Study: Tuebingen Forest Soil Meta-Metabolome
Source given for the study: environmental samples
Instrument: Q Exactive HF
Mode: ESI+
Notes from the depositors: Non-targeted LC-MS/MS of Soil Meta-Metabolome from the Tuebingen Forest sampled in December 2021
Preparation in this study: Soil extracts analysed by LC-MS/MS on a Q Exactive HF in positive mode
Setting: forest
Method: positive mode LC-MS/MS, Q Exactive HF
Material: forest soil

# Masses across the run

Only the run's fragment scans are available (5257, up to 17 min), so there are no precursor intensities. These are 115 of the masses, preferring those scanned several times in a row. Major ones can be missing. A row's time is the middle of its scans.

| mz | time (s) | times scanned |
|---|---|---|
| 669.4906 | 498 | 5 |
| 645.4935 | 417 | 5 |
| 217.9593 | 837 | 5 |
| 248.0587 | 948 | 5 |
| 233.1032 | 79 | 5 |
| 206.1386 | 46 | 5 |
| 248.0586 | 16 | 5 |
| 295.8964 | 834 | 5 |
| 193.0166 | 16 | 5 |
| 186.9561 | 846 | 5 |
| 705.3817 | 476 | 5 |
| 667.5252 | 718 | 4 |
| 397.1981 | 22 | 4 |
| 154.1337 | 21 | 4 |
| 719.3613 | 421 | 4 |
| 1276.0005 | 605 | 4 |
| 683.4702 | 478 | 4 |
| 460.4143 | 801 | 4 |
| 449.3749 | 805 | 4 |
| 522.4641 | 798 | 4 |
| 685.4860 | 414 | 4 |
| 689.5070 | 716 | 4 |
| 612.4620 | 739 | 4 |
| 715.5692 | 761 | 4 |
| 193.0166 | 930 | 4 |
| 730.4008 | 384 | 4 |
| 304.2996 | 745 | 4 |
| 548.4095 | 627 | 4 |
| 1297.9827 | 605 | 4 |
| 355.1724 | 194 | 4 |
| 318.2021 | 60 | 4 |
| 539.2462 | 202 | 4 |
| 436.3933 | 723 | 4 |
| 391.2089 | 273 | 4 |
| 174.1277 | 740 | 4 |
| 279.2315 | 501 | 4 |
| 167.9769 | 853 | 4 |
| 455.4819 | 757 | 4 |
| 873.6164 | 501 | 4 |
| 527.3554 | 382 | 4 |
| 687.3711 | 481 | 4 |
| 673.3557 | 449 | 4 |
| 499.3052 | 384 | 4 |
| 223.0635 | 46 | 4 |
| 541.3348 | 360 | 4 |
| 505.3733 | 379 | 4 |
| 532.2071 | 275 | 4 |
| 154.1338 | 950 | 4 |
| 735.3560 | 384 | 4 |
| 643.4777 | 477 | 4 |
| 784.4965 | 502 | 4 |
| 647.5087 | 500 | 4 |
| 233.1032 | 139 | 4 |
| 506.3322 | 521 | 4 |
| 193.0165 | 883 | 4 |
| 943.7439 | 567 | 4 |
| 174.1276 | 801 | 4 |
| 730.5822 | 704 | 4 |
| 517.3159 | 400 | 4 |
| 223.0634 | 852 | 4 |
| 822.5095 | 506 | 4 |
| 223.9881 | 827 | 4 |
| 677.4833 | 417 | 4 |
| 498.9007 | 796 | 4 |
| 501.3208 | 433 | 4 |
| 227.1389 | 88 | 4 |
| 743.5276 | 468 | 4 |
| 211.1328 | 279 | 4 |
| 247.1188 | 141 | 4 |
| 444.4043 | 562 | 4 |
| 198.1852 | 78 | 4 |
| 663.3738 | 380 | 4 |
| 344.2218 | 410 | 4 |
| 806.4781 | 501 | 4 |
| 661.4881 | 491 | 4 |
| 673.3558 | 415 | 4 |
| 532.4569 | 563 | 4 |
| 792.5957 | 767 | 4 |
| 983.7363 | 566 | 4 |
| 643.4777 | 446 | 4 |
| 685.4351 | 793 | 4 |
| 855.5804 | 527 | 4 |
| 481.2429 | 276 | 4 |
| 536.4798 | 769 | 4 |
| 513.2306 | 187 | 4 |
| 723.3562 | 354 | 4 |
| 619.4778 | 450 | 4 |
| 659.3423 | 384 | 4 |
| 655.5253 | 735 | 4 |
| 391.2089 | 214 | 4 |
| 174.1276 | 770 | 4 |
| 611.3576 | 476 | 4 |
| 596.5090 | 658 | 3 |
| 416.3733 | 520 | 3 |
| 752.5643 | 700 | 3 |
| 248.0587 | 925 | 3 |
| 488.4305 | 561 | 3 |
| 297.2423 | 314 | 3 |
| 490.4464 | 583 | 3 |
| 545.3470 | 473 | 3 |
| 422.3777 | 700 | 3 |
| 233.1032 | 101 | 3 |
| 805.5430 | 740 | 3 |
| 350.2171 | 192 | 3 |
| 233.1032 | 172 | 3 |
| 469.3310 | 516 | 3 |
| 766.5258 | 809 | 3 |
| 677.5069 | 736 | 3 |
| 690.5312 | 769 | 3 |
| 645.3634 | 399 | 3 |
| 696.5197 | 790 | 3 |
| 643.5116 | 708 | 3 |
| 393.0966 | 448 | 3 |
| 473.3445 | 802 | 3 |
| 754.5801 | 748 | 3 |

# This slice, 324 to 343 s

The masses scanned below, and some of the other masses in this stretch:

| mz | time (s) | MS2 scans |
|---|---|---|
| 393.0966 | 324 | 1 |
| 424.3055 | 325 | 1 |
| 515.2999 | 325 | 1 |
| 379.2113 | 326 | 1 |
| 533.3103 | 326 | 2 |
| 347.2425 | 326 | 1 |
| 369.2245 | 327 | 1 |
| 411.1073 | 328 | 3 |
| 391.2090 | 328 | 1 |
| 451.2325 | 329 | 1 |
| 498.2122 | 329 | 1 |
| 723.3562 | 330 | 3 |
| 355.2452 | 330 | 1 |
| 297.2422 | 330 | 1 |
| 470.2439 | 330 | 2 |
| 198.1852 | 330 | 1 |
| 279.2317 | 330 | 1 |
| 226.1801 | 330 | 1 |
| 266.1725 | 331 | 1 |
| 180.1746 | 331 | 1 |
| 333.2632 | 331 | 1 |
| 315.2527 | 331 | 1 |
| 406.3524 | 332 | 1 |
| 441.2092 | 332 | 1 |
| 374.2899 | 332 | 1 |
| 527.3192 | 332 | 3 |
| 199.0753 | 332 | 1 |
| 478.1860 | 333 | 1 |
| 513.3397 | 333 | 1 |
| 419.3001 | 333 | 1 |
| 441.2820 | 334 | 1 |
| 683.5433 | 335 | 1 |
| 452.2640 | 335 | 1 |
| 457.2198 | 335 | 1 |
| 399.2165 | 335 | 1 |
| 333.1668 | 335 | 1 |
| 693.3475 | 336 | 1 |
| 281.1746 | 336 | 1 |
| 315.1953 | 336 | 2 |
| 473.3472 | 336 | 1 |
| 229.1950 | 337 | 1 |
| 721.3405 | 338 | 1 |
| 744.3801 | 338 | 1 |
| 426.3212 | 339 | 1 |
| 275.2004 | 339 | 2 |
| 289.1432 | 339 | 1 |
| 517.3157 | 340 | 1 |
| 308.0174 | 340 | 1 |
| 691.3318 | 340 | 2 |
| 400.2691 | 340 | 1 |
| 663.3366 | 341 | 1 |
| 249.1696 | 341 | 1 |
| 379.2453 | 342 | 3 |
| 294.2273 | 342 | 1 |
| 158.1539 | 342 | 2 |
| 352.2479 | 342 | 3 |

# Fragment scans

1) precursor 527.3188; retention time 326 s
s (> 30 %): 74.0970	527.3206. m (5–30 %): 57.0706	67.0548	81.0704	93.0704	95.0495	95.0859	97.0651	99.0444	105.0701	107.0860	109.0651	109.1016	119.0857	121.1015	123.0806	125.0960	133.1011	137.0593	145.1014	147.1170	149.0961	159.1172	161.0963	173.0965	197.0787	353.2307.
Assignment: Fragments with one fitting formula: 149.0961 C10H13O+, 125.0960 C8H13O+, 123.0806 C8H11O+, 119.0857 C9H11+, 109.1016 C8H13+, 109.0651 C7H9O+, 107.0860 C8H11+, 105.0701 C8H9+, 99.0444 C5H7O2+, 97.0651 C6H9O+, 95.0859 C7H11+, 95.0495 C6H7O+, 93.0704 C7H9+, 81.0704 C6H9+.

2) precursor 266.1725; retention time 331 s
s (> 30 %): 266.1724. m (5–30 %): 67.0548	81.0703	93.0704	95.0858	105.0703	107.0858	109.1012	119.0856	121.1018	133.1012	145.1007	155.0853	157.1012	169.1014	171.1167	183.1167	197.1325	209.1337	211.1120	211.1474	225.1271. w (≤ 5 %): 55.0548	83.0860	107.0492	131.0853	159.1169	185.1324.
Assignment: Ion formula C13H25NNaO3+; adduct and structure open. Another ion of the same compound would help confirm this.
Assigned peaks: 266.1724 precursor | 171.1167 C13H15+ | 157.1012 C12H13+ | 119.0856 C9H11+ | 109.1012 C8H13+ loss of C5H12NNaO3 | 107.0858 C8H11+ | 107.0492 C7H7O+ | 105.0703 C8H9+ | 95.0858 C7H11+ loss of C6H14NNaO3 | 93.0704 C7H9+ | 83.0860 C6H11+ loss of C7H14NNaO3 | 81.0703 C6H9+ loss of C7H16NNaO3 | 67.0548 C5H7+ loss of C8H18NNaO3 | 55.0548 C4H7+

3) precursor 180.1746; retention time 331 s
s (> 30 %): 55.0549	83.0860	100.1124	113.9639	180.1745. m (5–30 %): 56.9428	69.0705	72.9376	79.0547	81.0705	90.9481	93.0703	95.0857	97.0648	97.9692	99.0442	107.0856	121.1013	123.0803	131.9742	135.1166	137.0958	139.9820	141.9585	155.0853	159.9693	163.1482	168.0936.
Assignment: Ion formula C12H22N+; adduct and structure open. Possibly formed in the source.
Assigned peaks: 180.1745 precursor | 163.1482 C12H19+ loss of NH3 | 107.0856 C8H11+ loss of C4H11N | 100.1124 C6H14N+ loss of C6H8 | 95.0857 C7H11+ loss of C5H11N | 93.0703 C7H9+ loss of C5H13N | 83.0860 C6H11+ loss of C6H11N | 81.0705 C6H9+ loss of C6H13N | 79.0547 C6H7+ loss of C6H15N | 69.0705 C5H9+ loss of C7H13N | 55.0549 C4H7+ loss of C8H15N

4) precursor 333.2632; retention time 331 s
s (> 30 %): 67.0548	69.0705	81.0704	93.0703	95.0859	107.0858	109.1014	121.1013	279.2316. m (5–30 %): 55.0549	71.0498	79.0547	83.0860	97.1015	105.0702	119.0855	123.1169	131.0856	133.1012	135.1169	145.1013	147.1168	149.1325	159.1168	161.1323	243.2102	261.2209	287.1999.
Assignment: Ion C18H37O5+, likely [M+H]+ of C18H36O5; structure open. Likely class: Fatty Acyls.
Assigned peaks: 279.2316 C18H31O2+ loss of 3 H2O | 261.2209 C18H29O+ | 243.2102 C18H27+ | 161.1323 C12H17+ | 149.1325 C11H17+ | 119.0855 C9H11+ | 109.1014 C8H13+ | 107.0858 C8H11+ | 105.0702 C8H9+ | 97.1015 C7H13+ | 95.0859 C7H11+ | 93.0703 C7H9+ | 83.0860 C6H11+ | 81.0704 C6H9+ | 79.0547 C6H7+ | 71.0498 C4H7O+ | 69.0705 C5H9+ | 67.0548 C5H7+ | 55.0549 C4H7+
Candidates for C18H36O5 [M+H]+, with the chance of each: 5% CCCCCC(O)C(O)CC(O)CCCCCCCCC(=O)O (in silico) | 4% 9,10,13-trihydroxystearic acid, CCCCCC(O)CCC(O)C(O)CCCCCCCC(=O)O | 3% 9,12,13-trihydroxyoctadecanoic acid, CCCCCC(O)C(O)CCC(O)CCCCCCCC(=O)O (in silico) | 88% other

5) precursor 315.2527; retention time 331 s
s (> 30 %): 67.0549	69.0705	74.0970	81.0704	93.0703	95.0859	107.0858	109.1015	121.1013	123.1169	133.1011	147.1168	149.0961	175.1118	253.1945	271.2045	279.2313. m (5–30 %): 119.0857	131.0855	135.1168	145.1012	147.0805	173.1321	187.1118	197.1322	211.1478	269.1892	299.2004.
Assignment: Neutral losses: 2 H2O to 279.2313. Fragments with one fitting formula: 109.1015 C8H13+, 107.0858 C8H11+, 95.0859 C7H11+, 93.0703 C7H9+, 81.0704 C6H9+.

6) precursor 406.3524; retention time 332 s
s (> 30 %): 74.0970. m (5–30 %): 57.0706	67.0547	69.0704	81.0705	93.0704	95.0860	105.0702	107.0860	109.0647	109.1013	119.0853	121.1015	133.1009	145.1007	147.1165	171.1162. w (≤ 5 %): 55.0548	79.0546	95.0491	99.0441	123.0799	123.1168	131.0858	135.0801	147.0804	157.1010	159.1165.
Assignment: Fragments with one fitting formula: 119.0853 C9H11+, 109.1013 C8H13+, 109.0647 C7H9O+, 107.0860 C8H11+, 105.0702 C8H9+, 95.0860 C7H11+, 93.0704 C7H9+, 69.0704 C5H9+, 67.0547 C5H7+.

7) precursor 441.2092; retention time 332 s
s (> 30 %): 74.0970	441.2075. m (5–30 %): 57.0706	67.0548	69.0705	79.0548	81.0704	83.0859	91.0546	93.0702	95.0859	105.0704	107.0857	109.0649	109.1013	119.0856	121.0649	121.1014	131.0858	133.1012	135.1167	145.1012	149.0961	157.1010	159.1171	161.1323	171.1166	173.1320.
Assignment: Fragments with one fitting formula: 171.1166 C13H15+, 161.1323 C12H17+, 157.1010 C12H13+, 149.0961 C10H13O+, 121.0649 C8H9O+, 119.0856 C9H11+, 109.1013 C8H13+, 109.0649 C7H9O+, 107.0857 C8H11+, 105.0704 C8H9+, 95.0859 C7H11+, 93.0702 C7H9+, 91.0546 C7H7+, 83.0859 C6H11+, 81.0704 C6H9+.

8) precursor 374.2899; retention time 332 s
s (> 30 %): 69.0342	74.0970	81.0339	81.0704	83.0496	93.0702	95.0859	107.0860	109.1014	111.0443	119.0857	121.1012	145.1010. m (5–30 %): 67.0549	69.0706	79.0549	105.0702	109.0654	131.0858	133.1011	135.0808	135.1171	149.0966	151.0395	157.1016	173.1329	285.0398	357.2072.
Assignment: Ion formula probably C20H40NO5+.
Assigned peaks: 173.1329 C13H17+ | 157.1016 C12H13+ | 151.0395 C8H7O3+ | 149.0966 C10H13O+ | 135.0808 C9H11O+ | 119.0857 C9H11+ | 111.0443 C6H7O2+ | 109.1014 C8H13+ | 109.0654 C7H9O+ | 107.0860 C8H11+ | 105.0702 C8H9+ | 95.0859 C7H11+ | 93.0702 C7H9+ | 83.0496 C5H7O+ | 81.0704 C6H9+ | 81.0339 C5H5O+ | 79.0549 C6H7+ | 74.0970 C4H12N+ | 69.0706 C5H9+ | 69.0342 C4H5O+ | 67.0549 C5H7+

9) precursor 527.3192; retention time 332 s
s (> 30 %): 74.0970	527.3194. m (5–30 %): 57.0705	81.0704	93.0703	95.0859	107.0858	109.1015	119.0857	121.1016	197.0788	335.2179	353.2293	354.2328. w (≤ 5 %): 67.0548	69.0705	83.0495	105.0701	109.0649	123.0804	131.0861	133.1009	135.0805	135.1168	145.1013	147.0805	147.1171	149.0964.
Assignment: Fragments with one fitting formula: 149.0964 C10H13O+, 135.0805 C9H11O+, 123.0804 C8H11O+, 119.0857 C9H11+, 109.1015 C8H13+, 109.0649 C7H9O+, 107.0858 C8H11+, 105.0701 C8H9+, 95.0859 C7H11+, 93.0703 C7H9+, 83.0495 C5H7O+, 81.0704 C6H9+.

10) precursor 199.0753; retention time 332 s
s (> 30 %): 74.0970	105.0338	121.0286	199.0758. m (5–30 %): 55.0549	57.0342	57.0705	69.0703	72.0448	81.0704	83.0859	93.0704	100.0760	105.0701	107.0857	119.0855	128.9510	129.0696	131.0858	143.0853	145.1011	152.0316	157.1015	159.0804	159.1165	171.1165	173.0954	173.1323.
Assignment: Ion formula probably C13H11O2+. This spectrum alone may not be enough to confirm it.

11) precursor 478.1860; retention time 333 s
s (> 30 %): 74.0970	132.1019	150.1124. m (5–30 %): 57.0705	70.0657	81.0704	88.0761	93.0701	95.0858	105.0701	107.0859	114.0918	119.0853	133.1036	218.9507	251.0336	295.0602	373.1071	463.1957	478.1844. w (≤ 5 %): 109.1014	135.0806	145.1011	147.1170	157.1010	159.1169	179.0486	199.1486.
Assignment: Ion C27H28NO7+, likely [M+H]+ of C27H27NO7; structure open.
Assigned peaks: 478.1844 precursor | 373.1071 C23H17O5+ loss of C4H11NO2 | 295.0602 C17H11O5+ loss of C10H17NO2 | 199.1486 C15H19+ | 179.0486 C13H7O+ | 157.1010 C12H13+ | 150.1124 C6H16NO3+ | 135.0806 C9H11O+ | 132.1019 C6H14NO2+ | 119.0853 C9H11+ | 114.0918 C6H12NO+ | 109.1014 C8H13+ | 107.0859 C8H11+ | 105.0701 C8H9+ | 95.0858 C7H11+ | 93.0701 C7H9+ | 88.0761 C4H10NO+ | 81.0704 C6H9+ | 74.0970 C4H12N+ | 70.0657 C4H8N+ | 57.0705 C4H9+

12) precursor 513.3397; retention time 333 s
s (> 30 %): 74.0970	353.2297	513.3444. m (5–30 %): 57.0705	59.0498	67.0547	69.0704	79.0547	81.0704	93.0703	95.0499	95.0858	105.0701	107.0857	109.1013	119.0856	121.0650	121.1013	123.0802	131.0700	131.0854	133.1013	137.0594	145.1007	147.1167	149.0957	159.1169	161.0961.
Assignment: Fragments with one fitting formula: 131.0700 C6H11O3+, 123.0802 C8H11O+, 121.0650 C8H9O+, 119.0856 C9H11+, 109.1013 C8H13+, 107.0857 C8H11+, 105.0701 C8H9+, 95.0858 C7H11+, 93.0703 C7H9+, 81.0704 C6H9+, 79.0547 C6H7+, 74.0970 C4H12N+, 69.0704 C5H9+, 67.0547 C5H7+.

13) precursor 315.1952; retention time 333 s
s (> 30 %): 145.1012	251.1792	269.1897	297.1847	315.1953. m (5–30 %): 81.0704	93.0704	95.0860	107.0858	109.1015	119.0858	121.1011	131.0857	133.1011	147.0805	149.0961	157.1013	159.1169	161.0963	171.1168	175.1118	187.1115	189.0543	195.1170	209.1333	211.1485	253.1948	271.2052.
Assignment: Ion formula C20H27O3+; adduct and structure open. Likely class: Prenol lipids.
Assigned peaks: 315.1953 precursor | 297.1847 C20H25O2+ loss of H2O | 271.2052 C19H27O+ loss of CO2 | 269.1897 C19H25O+ loss of CH2O2 | 253.1948 C19H25+ loss of CH2O3 | 251.1792 C19H23+ loss of CH2O2 + H2O | 211.1485 C16H19+ loss of C4H8O3 | 209.1333 C16H17+ loss of C4H10O3 | 195.1170 C15H15+ loss of C5H12O3 | 189.0543 C11H9O3+ loss of C9H18 | 187.1115 C13H15O+ loss of C7H12O2 | 175.1118 C12H15O+ loss of C8H12O2 | 171.1168 C13H15+ loss of C7H12O3 | 161.0963 C11H13O+ loss of C9H14O2 | 157.1013 C12H13+ loss of C8H14O3 | 149.0961 C10H13O+ loss of C10H14O2 | 147.0805 C10H11O+ loss of C10H16O2 | 119.0858 C9H11+ loss of C11H16O3 | 109.1015 C8H13+ | 107.0858 C8H11+ | 95.0860 C7H11+ | 93.0704 C7H9+ | 81.0704 C6H9+
Candidates, with the chance of each: 27% CC(C)(O)c1ccc2c(c1)C(O)CC1C(C)(C(=O)O)CCCC21C as [M+H-H2O]+ | 4% 15-Hydroxy-6-en-dehydroabietic acid, CC(C)(O)c1ccc2c(c1)C=CC1C(C)(C(=O)O)CCCC21C as [M+H]+ | 3% CC(C)(O)c1ccc2c(c1)CCC1C(C)(C(=O)O)CCC(O)C21C as [M+H-H2O]+ | 66% other

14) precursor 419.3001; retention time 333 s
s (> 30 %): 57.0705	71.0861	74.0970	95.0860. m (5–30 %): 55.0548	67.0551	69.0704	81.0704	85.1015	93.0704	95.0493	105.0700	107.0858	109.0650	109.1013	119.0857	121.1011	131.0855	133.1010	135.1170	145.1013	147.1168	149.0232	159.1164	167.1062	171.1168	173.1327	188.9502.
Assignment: Fragments with one fitting formula: 173.1327 C13H17+, 171.1168 C13H15+, 149.0232 C8H5O3+, 119.0857 C9H11+, 109.1013 C8H13+, 109.0650 C7H9O+, 107.0858 C8H11+, 105.0700 C8H9+, 95.0860 C7H11+, 95.0493 C6H7O+, 93.0704 C7H9+, 85.1015 C6H13+, 69.0704 C5H9+. Often a marker: 149.0232 (phthalate); isomers are possible.

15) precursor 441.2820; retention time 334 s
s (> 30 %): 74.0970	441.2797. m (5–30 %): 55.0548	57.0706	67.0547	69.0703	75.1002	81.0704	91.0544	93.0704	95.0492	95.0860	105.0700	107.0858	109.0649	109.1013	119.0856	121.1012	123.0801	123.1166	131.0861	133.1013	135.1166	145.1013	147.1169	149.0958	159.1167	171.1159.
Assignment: Fragments with one fitting formula: 149.0958 C10H13O+, 123.0801 C8H11O+, 119.0856 C9H11+, 109.1013 C8H13+, 109.0649 C7H9O+, 107.0858 C8H11+, 105.0700 C8H9+, 95.0860 C7H11+, 95.0492 C6H7O+, 93.0704 C7H9+, 91.0544 C7H7+, 81.0704 C6H9+, 69.0703 C5H9+, 67.0547 C5H7+.

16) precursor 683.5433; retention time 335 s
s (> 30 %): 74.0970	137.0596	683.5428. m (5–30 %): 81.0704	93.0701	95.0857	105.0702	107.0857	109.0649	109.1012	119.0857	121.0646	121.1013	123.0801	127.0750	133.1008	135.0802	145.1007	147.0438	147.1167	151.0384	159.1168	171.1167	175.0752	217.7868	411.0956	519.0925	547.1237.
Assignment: Fragments with one fitting formula: 171.1167 C13H15+, 135.0802 C9H11O+, 123.0801 C8H11O+, 121.0646 C8H9O+, 119.0857 C9H11+, 109.1012 C8H13+, 109.0649 C7H9O+, 107.0857 C8H11+, 105.0702 C8H9+, 95.0857 C7H11+, 93.0701 C7H9+, 81.0704 C6H9+.

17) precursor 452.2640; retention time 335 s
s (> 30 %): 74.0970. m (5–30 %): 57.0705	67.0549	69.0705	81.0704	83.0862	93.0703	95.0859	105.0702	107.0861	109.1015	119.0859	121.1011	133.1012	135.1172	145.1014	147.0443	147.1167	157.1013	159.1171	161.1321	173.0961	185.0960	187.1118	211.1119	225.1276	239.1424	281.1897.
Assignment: Ion formula probably C24H38NO7+. Another ion of the same compound would help confirm this.
Assigned peaks: 239.1424 C17H19O+ | 225.1276 C16H17O+ | 211.1119 C15H15O+ | 187.1118 C13H15O+ | 185.0960 C13H13O+ | 173.0961 C12H13O+ | 161.1321 C12H17+ | 157.1013 C12H13+ | 147.0443 C9H7O2+ | 119.0859 C9H11+ | 109.1015 C8H13+ | 107.0861 C8H11+ | 105.0702 C8H9+ | 95.0859 C7H11+ | 93.0703 C7H9+ | 83.0862 C6H11+ | 81.0704 C6H9+ | 74.0970 C4H12N+ | 69.0705 C5H9+ | 67.0549 C5H7+ | 57.0705 C4H9+

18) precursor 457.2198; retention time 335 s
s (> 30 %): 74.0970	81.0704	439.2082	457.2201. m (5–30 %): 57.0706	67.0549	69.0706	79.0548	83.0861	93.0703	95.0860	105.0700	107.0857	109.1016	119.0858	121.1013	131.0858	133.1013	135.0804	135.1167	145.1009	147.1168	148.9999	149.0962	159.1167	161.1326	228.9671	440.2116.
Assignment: Fragments with one fitting formula: 161.1326 C12H17+, 149.0962 C10H13O+, 135.0804 C9H11O+, 119.0858 C9H11+, 109.1016 C8H13+, 107.0857 C8H11+, 105.0700 C8H9+, 95.0860 C7H11+, 93.0703 C7H9+, 81.0704 C6H9+.

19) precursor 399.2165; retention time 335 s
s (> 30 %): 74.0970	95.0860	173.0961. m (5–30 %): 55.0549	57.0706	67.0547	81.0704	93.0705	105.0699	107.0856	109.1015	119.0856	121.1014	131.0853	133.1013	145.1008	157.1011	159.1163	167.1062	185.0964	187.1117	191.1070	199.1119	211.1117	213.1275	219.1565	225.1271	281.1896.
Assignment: Ion formula probably C24H31O5+.
Assigned peaks: 281.1896 C20H25O+ loss of C4H6O4 | 225.1271 C16H17O+ loss of C8H14O4 | 213.1275 C15H17O+ loss of C9H14O4 | 211.1117 C15H15O+ loss of C9H16O4 | 199.1119 C14H15O+ | 191.1070 C12H15O2+ | 187.1117 C13H15O+ | 185.0964 C13H13O+ | 173.0961 C12H13O+ | 167.1062 C10H15O2+ | 157.1011 C12H13+ | 119.0856 C9H11+ | 109.1015 C8H13+ | 107.0856 C8H11+ | 105.0699 C8H9+ | 95.0860 C7H11+ | 93.0705 C7H9+ | 81.0704 C6H9+ | 67.0547 C5H7+ | 57.0706 C4H9+ | 55.0549 C4H7+

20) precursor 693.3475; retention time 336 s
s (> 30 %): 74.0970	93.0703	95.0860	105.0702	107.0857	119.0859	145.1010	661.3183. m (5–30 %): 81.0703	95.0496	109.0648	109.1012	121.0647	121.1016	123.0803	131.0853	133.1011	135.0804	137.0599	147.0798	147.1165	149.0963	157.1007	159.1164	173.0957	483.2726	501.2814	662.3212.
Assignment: Fragments with one fitting formula: 149.0963 C10H13O+, 137.0599 C8H9O2+, 135.0804 C9H11O+, 123.0803 C8H11O+, 121.0647 C8H9O+, 119.0859 C9H11+, 109.1012 C8H13+, 109.0648 C7H9O+, 107.0857 C8H11+, 105.0702 C8H9+, 95.0860 C7H11+, 95.0496 C6H7O+, 93.0703 C7H9+, 81.0703 C6H9+.

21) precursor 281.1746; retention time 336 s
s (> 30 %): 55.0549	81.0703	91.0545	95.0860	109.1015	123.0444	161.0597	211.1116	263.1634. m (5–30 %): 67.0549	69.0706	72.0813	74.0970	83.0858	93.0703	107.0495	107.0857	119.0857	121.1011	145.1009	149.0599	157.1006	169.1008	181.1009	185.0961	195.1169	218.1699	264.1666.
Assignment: Ion C16H25O4+, likely [M+H]+ of C16H24O4; structure open.
Assigned peaks: 263.1634 C16H23O3+ loss of H2O | 211.1116 C15H15O+ | 195.1169 C15H15+ | 185.0961 C13H13O+ | 181.1009 C14H13+ | 169.1008 C13H13+ | 149.0599 C9H9O2+ loss of C7H16O2 | 123.0444 C7H7O2+ loss of C9H18O2 | 119.0857 C9H11+ loss of C7H14O4 | 109.1015 C8H13+ loss of C8H12O4 | 107.0857 C8H11+ loss of C8H14O4 | 107.0495 C7H7O+ loss of C9H18O3 | 95.0860 C7H11+ loss of C9H14O4 | 93.0703 C7H9+ loss of C9H16O4 | 91.0545 C7H7+ loss of C9H18O4 | 83.0858 C6H11+ loss of C10H14O4 | 81.0703 C6H9+ | 69.0706 C5H9+ | 67.0549 C5H7+ | 55.0549 C4H7+
Candidates for C16H24O4 [M+H]+, with the chance of each: 44% CC1CCCC=CC2CC(O)CC2C(O)C=CC(=O)O1 | 56% other

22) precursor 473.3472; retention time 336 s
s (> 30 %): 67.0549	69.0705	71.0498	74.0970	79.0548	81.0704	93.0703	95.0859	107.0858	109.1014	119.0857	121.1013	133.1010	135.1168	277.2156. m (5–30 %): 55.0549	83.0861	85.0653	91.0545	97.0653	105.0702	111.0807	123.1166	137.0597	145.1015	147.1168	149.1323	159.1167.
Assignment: Fragments with one fitting formula: 149.1323 C11H17+, 137.0597 C8H9O2+, 119.0857 C9H11+, 111.0807 C7H11O+, 109.1014 C8H13+, 107.0858 C8H11+, 105.0702 C8H9+, 97.0653 C6H9O+, 95.0859 C7H11+, 93.0703 C7H9+, 91.0545 C7H7+, 85.0653 C5H9O+, 83.0861 C6H11+, 81.0704 C6H9+. Often a marker: 91.0545 (benzyl or tropylium); isomers are possible.

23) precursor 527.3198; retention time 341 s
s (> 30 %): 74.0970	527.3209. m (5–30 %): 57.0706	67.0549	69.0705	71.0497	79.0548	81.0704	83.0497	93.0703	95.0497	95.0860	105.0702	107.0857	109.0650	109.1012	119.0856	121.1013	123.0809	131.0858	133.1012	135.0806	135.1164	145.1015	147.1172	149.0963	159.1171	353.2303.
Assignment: Fragments with one fitting formula: 149.0963 C10H13O+, 135.0806 C9H11O+, 123.0809 C8H11O+, 119.0856 C9H11+, 109.1012 C8H13+, 109.0650 C7H9O+, 107.0857 C8H11+, 105.0702 C8H9+, 95.0860 C7H11+, 93.0703 C7H9+, 83.0497 C5H7O+, 79.0548 C6H7+.

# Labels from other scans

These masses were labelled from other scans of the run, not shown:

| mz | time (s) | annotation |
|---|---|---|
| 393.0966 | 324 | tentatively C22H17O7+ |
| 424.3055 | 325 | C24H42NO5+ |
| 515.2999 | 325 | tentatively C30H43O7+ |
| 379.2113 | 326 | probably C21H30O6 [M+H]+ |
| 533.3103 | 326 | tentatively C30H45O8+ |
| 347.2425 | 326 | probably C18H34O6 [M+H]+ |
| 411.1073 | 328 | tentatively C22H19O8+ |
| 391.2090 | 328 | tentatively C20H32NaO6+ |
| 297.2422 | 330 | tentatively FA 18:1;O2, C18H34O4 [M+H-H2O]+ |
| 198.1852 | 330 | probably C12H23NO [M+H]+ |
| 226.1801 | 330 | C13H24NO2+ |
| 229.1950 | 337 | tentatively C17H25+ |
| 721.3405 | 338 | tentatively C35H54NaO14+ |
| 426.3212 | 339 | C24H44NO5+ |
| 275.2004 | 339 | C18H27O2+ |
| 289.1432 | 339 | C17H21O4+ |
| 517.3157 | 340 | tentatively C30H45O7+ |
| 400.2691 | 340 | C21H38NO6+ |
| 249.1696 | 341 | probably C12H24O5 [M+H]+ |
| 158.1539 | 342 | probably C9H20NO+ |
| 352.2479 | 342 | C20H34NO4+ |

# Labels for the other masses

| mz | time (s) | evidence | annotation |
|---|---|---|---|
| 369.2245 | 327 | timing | probably [M+Na]+ of the molecule that gives 347.2425 (C18H34O6) |
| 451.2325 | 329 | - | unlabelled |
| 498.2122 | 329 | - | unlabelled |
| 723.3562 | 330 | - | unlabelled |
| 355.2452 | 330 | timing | probably [M+Na]+ of the molecule that gives 333.2632 (C18H36O5) |
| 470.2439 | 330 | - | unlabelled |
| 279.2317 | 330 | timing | probably [M+H-2H2O]+ of the molecule that gives 297.2422 (tentatively FA 18:1;O2) |
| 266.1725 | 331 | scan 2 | probably C13H25NNaO3+ |
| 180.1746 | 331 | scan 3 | C12H22N+ |
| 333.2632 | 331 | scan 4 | probably C18H36O5 [M+H]+ |
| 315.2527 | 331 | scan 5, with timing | probably [M+H]+ of the molecule that gives 297.2422 (tentatively FA 18:1;O2) |
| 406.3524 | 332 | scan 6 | unlabelled |
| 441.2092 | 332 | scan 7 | unlabelled |
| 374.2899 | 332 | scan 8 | tentatively C20H40NO5+ |
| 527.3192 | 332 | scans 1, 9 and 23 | unlabelled |
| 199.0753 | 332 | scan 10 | tentatively C13H11O2+ |
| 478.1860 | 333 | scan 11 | probably C27H27NO7 [M+H]+ |
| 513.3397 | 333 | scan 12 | unlabelled |
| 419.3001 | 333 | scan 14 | unlabelled |
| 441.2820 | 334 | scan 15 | unlabelled |
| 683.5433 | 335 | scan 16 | unlabelled |
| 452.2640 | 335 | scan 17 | tentatively C24H38NO7+ |
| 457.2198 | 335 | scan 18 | unlabelled |
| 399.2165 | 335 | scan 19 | tentatively C24H31O5+ |
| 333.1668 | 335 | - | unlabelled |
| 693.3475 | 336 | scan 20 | unlabelled |
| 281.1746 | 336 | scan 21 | probably C16H24O4 [M+H]+ |
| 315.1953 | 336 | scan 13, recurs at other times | C20H27O3+ (perhaps background, or a peak's tail) |
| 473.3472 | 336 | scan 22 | unlabelled |
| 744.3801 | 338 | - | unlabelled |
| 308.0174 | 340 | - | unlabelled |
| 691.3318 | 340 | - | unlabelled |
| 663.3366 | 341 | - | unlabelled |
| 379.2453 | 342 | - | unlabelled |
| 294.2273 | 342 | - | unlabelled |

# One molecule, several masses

- At 326 s, 2 masses probably come from one molecule, C18H34O6: 347.2425 [M+H]+ and 369.2245 [M+Na]+.
- At 330 s, 3 masses probably come from one molecule, tentatively FA 18:1;O2 (C18H34O4): 297.2422 [M+H-H2O]+, 315.2527 [M+H]+ and 279.2317 [M+H-2H2O]+.
- At 331 s, 2 masses probably come from one molecule, C18H36O5: 333.2632 [M+H]+ and 355.2452 [M+Na]+.